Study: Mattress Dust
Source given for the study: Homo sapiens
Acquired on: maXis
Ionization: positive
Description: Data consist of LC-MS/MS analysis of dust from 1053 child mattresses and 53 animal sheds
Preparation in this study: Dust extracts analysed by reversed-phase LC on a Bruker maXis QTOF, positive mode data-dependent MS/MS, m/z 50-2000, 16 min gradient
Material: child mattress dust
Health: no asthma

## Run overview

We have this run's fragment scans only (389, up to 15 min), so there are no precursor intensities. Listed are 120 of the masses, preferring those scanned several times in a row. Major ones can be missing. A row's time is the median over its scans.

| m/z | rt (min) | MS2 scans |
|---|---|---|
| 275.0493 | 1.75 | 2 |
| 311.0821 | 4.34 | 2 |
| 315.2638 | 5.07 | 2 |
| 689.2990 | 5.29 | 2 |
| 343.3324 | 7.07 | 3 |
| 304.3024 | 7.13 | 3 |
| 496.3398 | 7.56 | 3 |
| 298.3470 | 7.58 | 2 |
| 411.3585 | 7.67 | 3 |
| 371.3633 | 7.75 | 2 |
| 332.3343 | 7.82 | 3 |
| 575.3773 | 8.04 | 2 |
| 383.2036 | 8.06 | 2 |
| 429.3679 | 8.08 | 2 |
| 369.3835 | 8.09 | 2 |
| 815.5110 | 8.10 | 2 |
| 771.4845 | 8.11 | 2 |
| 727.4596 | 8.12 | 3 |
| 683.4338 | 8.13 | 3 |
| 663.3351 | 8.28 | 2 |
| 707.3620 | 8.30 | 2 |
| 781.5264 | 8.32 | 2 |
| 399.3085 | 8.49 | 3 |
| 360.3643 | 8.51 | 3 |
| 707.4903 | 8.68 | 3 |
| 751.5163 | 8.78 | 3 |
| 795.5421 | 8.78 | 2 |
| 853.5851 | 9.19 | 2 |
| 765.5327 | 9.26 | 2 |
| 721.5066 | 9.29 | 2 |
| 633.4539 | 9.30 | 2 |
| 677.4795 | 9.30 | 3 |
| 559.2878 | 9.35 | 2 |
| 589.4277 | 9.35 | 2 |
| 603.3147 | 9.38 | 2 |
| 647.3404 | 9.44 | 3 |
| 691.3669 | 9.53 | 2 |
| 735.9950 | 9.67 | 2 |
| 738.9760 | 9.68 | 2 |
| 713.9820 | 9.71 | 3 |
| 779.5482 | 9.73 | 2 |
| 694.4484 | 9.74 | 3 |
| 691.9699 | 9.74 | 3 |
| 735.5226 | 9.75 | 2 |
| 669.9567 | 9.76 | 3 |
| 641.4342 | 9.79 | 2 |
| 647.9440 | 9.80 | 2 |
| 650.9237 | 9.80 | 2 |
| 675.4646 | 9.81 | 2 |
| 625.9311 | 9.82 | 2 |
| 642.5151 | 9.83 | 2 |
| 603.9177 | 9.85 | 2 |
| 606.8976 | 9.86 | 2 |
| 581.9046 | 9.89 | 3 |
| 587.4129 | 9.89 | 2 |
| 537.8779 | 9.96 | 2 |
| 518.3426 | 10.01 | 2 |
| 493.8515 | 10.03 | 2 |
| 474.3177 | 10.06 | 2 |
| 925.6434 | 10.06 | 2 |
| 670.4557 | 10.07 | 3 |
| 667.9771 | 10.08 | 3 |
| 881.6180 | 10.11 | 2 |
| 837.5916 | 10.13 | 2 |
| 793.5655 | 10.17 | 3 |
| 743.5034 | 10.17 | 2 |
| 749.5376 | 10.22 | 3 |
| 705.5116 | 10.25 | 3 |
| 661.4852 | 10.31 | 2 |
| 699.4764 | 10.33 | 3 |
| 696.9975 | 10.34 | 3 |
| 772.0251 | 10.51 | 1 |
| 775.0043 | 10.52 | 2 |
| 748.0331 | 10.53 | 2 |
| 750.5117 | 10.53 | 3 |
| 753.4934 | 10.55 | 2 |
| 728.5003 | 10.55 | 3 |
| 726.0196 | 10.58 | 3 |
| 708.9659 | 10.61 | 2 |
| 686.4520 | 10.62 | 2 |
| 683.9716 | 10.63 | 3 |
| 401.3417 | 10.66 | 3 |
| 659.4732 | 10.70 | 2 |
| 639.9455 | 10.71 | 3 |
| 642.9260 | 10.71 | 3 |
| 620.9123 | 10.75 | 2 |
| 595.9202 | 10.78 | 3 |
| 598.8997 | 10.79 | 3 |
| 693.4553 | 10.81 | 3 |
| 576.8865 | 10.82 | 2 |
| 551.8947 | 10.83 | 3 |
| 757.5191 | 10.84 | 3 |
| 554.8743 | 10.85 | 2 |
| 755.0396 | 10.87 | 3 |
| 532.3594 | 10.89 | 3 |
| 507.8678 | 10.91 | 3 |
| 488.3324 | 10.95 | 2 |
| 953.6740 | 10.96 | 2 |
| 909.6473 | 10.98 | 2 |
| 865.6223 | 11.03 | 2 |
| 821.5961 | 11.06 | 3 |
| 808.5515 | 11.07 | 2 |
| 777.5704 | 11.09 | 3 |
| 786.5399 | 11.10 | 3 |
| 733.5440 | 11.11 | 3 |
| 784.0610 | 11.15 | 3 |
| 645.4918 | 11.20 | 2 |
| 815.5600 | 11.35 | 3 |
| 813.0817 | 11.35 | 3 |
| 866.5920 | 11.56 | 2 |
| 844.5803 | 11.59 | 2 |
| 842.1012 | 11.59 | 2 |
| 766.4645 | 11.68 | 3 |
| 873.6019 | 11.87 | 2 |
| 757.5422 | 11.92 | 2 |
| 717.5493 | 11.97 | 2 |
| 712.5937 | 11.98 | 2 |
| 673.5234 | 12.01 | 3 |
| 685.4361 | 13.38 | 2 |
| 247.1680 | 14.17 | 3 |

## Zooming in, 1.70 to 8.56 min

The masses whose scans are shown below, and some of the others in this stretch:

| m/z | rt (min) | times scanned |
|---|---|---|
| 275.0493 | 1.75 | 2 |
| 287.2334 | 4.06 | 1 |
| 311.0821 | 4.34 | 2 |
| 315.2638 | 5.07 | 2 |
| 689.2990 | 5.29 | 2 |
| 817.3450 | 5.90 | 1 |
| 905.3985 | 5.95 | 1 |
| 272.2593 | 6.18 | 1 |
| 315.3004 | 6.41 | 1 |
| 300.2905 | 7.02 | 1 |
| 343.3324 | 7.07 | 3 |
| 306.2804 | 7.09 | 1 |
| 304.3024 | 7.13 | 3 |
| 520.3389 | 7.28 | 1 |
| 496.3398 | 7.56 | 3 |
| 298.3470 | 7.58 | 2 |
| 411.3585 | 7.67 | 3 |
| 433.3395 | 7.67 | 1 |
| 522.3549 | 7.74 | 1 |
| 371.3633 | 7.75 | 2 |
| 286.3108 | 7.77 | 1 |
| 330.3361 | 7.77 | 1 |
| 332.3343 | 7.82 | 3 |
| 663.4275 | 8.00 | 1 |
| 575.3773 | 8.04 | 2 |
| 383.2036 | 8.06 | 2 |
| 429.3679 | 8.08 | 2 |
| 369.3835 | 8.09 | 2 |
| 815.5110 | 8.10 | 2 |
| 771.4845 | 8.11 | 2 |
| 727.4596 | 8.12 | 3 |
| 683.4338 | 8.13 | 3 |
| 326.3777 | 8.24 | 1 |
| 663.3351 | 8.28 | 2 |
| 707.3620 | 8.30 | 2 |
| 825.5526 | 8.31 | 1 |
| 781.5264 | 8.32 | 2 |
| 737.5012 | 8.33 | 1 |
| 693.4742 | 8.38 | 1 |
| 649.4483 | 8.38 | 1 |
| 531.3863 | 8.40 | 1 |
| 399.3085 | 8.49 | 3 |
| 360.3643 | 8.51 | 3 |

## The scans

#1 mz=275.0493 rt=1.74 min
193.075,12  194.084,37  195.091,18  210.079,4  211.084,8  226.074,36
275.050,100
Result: C13H10N2O3S, seen as [M+H]+. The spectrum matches Ensulizole, O=S(=O)(O)c1ccc2[nH]c(-c3ccccc3)nc2c1 (MSI level 2). Class: Organoheterocyclic compounds / Benzimidazoles.
Assigned peaks: 275.050 = precursor | 195.091 = C13H11N2+ (SO3 lost) | 193.075 = C13H9N2+ (H2O3S lost)

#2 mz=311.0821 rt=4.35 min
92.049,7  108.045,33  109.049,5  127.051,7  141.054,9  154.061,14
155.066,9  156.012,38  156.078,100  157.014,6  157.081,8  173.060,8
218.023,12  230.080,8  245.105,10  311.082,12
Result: [M+H]+ of C12H14N4O4S, probably Sulfadimethoxine, COc1cc(NS(=O)(=O)c2ccc(N)cc2)nc(OC)n1. Estimated probability 0.79.
Chance of each structure for C12H14N4O4S [M+H]+: Sulfadimethoxine, COc1cc(NS(=O)(=O)c2ccc(N)cc2)nc(OC)n1: 0.79 | sulphamoprine, COc1cc(OC)nc(NS(=O)(=O)c2ccc(N)cc2)n1: 0.09 | Sulfadoxine, COc1ncnc(NS(=O)(=O)c2ccc(N)cc2)c1OC: 0.05 | other: 0.07
Assigned peaks: 311.082 = precursor | 245.105 = C12H13N4O2+ (H2O2S lost) | 218.023 = C6H8N3O4S+ (C6H7N lost) | 156.078 = C6H10N3O2+ | 156.012 = C6H6NO2S+ | 154.061 = C6H8N3O2+ | 141.054 = C7H9O3+ | 127.051 = C5H7N2O2+ | 108.045 = C6H6NO+ | 92.049 = C6H6N+

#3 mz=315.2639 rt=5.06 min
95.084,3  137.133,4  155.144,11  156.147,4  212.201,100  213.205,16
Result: Tentatively 2-[3-(decanoylamino)propyl-dimethylazaniumyl]acetate, CCCCCCCCCC(=O)NCCC[N+](C)(C)CC(=O)[O-] (C17H34N2O3, [M+H]+). Estimated probability 0.54.
Chance of each structure for C17H34N2O3 [M+H]+: 2-[3-(decanoylamino)propyl-dimethylazaniumyl]acetate, CCCCCCCCCC(=O)NCCC[N+](C)(C)CC(=O)[O-]: 0.54 | other: 0.46
Assigned peaks: 212.201 = C13H26NO+ | 155.144 = C10H19O+

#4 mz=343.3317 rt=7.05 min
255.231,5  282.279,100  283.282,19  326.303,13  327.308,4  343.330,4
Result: Ion C20H43N2O2+, likely [M+H]+ of C20H42N2O2; structure open. Estimated probability 0.99.
Assigned peaks: 343.330 = precursor | 326.303 = C20H40NO2+ (NH3 lost) | 282.279 = C18H36NO+ (C2H7NO lost) | 255.231 = C16H31O2+ (C4H12N2 lost)

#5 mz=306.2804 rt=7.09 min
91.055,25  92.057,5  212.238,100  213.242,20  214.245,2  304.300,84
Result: Best ion formula, uncertain: C20H36NO+. Estimated probability 0.65.
Assigned peaks: 212.238 = C14H30N+ (C6H6O lost) | 91.055 = C7H7+

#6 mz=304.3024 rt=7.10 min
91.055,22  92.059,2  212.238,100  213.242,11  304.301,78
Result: [M]+ of C21H38N: Benzododecinium, CCCCCCCCCCCC[N+](C)(C)Cc1ccccc1, or an isomer much like it. Estimated probability 0.97. Class: Benzene and substituted derivatives.
Assigned peaks: 304.301 = precursor | 212.238 = C14H30N+ (C7H8 lost) | 91.055 = C7H7+

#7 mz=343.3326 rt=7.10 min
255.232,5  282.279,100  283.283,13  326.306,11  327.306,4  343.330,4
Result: Ion C20H43N2O2+, likely [M+H]+ of C20H42N2O2; structure open. Estimated probability 0.99.
Assigned peaks: 343.330 = precursor | 326.306 = C20H40NO2+ (NH3 lost) | 282.279 = C18H36NO+ (C2H7NO lost) | 255.232 = C16H31O2+ (C4H12N2 lost)

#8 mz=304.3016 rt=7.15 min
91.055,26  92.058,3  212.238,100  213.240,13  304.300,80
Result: [M]+ of C21H38N: Benzododecinium, CCCCCCCCCCCC[N+](C)(C)Cc1ccccc1, or an isomer much like it. Estimated probability 0.97. Class: Benzene and substituted derivatives.
Assigned peaks: 304.300 = precursor | 212.238 = C14H30N+ (C7H8 lost) | 91.055 = C7H7+

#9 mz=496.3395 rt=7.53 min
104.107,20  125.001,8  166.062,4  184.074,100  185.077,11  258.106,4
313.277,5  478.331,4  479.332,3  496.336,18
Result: Level 3: LPC 16:0 | C24H50NO7P | [M+H]+.
Assigned peaks: 496.336 = precursor | 478.331 = C24H49NO6P+ (H2O lost) | 125.001 = C2H6O4P+ | 104.107 = C5H14NO+

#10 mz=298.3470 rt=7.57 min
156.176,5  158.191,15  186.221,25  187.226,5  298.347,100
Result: Composition C20H44N+; not identified further. Estimated probability 1.00.
Assigned peaks: 298.347 = precursor | 186.221 = C12H28N+ | 158.191 = C10H24N+ | 156.176 = C10H22N+

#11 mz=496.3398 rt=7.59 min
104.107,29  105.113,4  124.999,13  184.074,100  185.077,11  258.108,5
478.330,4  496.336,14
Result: [M+H]+ of LPC 16:0, C24H50NO7P (rule-based lipid annotation).
Assigned peaks: 496.336 = precursor | 478.330 = C24H49NO6P+ (H2O lost) | 258.108 = C8H21NO6P+ | 124.999 = C2H6O4P+ | 104.107 = C5H14NO+

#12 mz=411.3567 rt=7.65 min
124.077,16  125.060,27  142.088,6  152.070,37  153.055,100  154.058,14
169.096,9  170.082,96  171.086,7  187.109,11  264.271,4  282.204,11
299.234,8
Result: Best ion formula, uncertain: C24H47N2O3+. This ion alone may not settle the call. Estimated probability 0.71.
Assigned peaks: 299.234 = C16H31N2O3+ | 282.204 = C16H28NO3+ | 264.271 = C18H34N+ | 187.109 = C8H15N2O3+ | 170.082 = C8H12NO3+ | 169.096 = C8H13N2O2+ | 153.055 = C8H9O3+ | 152.070 = C8H10NO2+ | 125.060 = C7H9O2+ | 124.077 = C7H10NO+

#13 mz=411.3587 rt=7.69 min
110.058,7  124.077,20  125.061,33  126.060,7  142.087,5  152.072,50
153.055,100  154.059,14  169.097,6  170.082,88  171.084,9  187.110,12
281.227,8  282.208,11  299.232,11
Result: Best ion formula, uncertain: C24H47N2O3+. This ion alone may not settle the call. Estimated probability 0.62.
Assigned peaks: 299.232 = C16H31N2O3+ | 282.208 = C16H28NO3+ | 170.082 = C8H12NO3+ | 169.097 = C8H13N2O2+ | 153.055 = C8H9O3+ | 152.072 = C8H10NO2+ | 142.087 = C7H12NO2+ | 125.061 = C7H9O2+ | 124.077 = C7H10NO+

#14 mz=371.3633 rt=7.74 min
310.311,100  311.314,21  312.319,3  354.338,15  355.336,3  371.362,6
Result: Ion C22H47N2O2+, likely [M+H]+ of C22H46N2O2; structure open. Estimated probability 0.99.
Assigned peaks: 371.362 = precursor | 354.338 = C22H44NO2+ (NH3 lost) | 310.311 = C20H40NO+ (C2H7NO lost)

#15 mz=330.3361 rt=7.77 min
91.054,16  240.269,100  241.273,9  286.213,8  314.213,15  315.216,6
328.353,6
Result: Composition C20H44NO2+; not identified further. A better scan would help confirm this. Estimated probability 0.94.
Assigned peaks: 240.269 = C16H34N+ (C4H10O2 lost)

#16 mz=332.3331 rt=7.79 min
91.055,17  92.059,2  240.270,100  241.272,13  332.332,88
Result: Likely Benzyl-dimethyl-tetradecylammonium, CCCCCCCCCCCCCC[N+](C)(C)Cc1ccccc1 or a close isomer (C23H42N, [M]+). Estimated probability 0.88. Class: Benzene and substituted derivatives. A better scan would help confirm this.
Assigned peaks: 332.332 = precursor | 240.270 = C16H34N+ (C7H8 lost) | 91.055 = C7H7+

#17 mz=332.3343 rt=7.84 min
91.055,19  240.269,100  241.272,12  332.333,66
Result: Likely Benzyl-dimethyl-tetradecylammonium, CCCCCCCCCCCCCC[N+](C)(C)Cc1ccccc1 or a close isomer (C23H42N, [M]+). Estimated probability 0.88. Class: Benzene and substituted derivatives. A better scan would help confirm this.
Assigned peaks: 332.333 = precursor | 240.269 = C16H34N+ (C7H8 lost) | 91.055 = C7H7+

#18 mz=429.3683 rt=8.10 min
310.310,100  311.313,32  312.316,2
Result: Likely CCCCCCCCCCCCCCCCCC(=O)NCCN(CCO)CC(=O)O or a close isomer (C24H48N2O4, [M+H]+). Estimated probability 0.75. Class: Carboxylic acids and derivatives.
Assigned peaks: 310.310 = C20H40NO+

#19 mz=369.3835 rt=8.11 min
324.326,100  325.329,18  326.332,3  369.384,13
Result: Likely Stearamidopropyl dimethylamine, CCCCCCCCCCCCCCCCCC(=O)NCCCN(C)C or a close isomer (C23H48N2O, [M+H]+). Estimated probability 0.80. Class: Fatty Acyls.
Assigned peaks: 369.384 = precursor | 324.326 = C21H42NO+ (C2H7N lost)

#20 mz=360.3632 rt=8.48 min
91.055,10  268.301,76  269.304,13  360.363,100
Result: Likely Cetalkonium, CCCCCCCCCCCCCCCC[N+](C)(C)Cc1ccccc1 or a close isomer (C25H46N, [M]+). Estimated probability 0.83.
Assigned peaks: 360.363 = precursor | 268.301 = C18H38N+ (C7H8 lost) | 91.055 = C7H7+

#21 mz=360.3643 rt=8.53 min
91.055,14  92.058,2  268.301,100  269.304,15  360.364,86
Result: Likely Cetalkonium, CCCCCCCCCCCCCCCC[N+](C)(C)Cc1ccccc1 or a close isomer (C25H46N, [M]+). Estimated probability 0.83.
Assigned peaks: 360.364 = precursor | 268.301 = C18H38N+ (C7H8 lost) | 91.055 = C7H7+

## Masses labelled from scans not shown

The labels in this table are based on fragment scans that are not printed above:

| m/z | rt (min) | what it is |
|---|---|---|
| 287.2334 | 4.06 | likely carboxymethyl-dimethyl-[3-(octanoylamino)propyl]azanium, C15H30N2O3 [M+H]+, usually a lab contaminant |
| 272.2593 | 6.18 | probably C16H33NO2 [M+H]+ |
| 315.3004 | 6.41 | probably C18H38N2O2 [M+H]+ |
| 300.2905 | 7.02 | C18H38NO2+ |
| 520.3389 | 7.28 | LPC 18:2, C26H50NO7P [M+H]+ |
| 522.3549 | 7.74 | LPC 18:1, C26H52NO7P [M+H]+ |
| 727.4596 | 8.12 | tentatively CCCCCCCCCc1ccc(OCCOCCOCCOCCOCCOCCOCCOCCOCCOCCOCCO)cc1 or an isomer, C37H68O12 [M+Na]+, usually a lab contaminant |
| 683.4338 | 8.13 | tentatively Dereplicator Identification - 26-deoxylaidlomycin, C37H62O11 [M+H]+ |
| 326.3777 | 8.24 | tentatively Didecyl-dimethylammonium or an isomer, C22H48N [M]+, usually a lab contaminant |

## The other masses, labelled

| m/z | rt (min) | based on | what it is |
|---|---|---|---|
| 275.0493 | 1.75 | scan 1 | putatively Ensulizole, C13H10N2O3S [M+H]+, usually a lab contaminant |
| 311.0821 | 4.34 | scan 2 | likely Sulfadimethoxine, C12H14N4O4S [M+H]+, often an added standard |
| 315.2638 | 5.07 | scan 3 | tentatively 2-[3-(decanoylamino)propyl-dimethylazaniumyl]acetate, C17H34N2O3 [M+H]+, usually a lab contaminant |
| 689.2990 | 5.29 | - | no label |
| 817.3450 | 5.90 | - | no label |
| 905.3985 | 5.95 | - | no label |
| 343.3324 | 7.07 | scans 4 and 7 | probably C20H42N2O2 [M+H]+ |
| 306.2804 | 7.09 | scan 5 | tentatively C20H36NO+ |
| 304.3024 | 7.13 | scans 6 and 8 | Benzododecinium or an isomer, C21H38N [M]+, usually a lab contaminant |
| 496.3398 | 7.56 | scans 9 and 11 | LPC 16:0, C24H50NO7P [M+H]+ |
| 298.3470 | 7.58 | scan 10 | C20H44N+ |
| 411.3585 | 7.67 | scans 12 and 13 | tentatively C24H47N2O3+ |
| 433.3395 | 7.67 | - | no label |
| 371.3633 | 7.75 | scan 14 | probably C22H46N2O2 [M+H]+ |
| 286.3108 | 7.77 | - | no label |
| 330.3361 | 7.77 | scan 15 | probably C20H44NO2+ |
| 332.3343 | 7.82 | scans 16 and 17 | likely Benzyl-dimethyl-tetradecylammonium or an isomer, C23H42N [M]+, usually a lab contaminant |
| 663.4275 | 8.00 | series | probably a PEG-type polymer or detergent, in a series with steps of C2H4O |
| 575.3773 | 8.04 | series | probably a PEG-type polymer or detergent, in a series with steps of C2H4O |
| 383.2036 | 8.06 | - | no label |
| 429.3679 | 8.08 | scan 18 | likely CCCCCCCCCCCCCCCCCC(=O)NCCN(CCO)CC(=O)O or an isomer, C24H48N2O4 [M+H]+, usually a lab contaminant |
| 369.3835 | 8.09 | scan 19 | likely Stearamidopropyl dimethylamine or an isomer, C23H48N2O [M+H]+, usually a lab contaminant |
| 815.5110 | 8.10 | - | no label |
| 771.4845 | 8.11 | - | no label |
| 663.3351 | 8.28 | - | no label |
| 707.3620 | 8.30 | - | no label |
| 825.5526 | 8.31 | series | probably a PEG-type polymer or detergent, in a series with steps of C2H4O |
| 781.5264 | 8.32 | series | probably a PEG-type polymer or detergent, in a series with steps of C2H4O |
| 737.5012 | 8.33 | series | probably a PEG-type polymer or detergent, in a series with steps of C2H4O |
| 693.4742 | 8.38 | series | probably a PEG-type polymer or detergent, in a series with steps of C2H4O |
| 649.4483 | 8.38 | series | probably a PEG-type polymer or detergent, in a series with steps of C2H4O |
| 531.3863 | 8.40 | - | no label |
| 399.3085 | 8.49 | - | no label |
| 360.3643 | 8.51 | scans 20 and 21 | likely Cetalkonium or an isomer, C25H46N [M]+, usually a lab contaminant |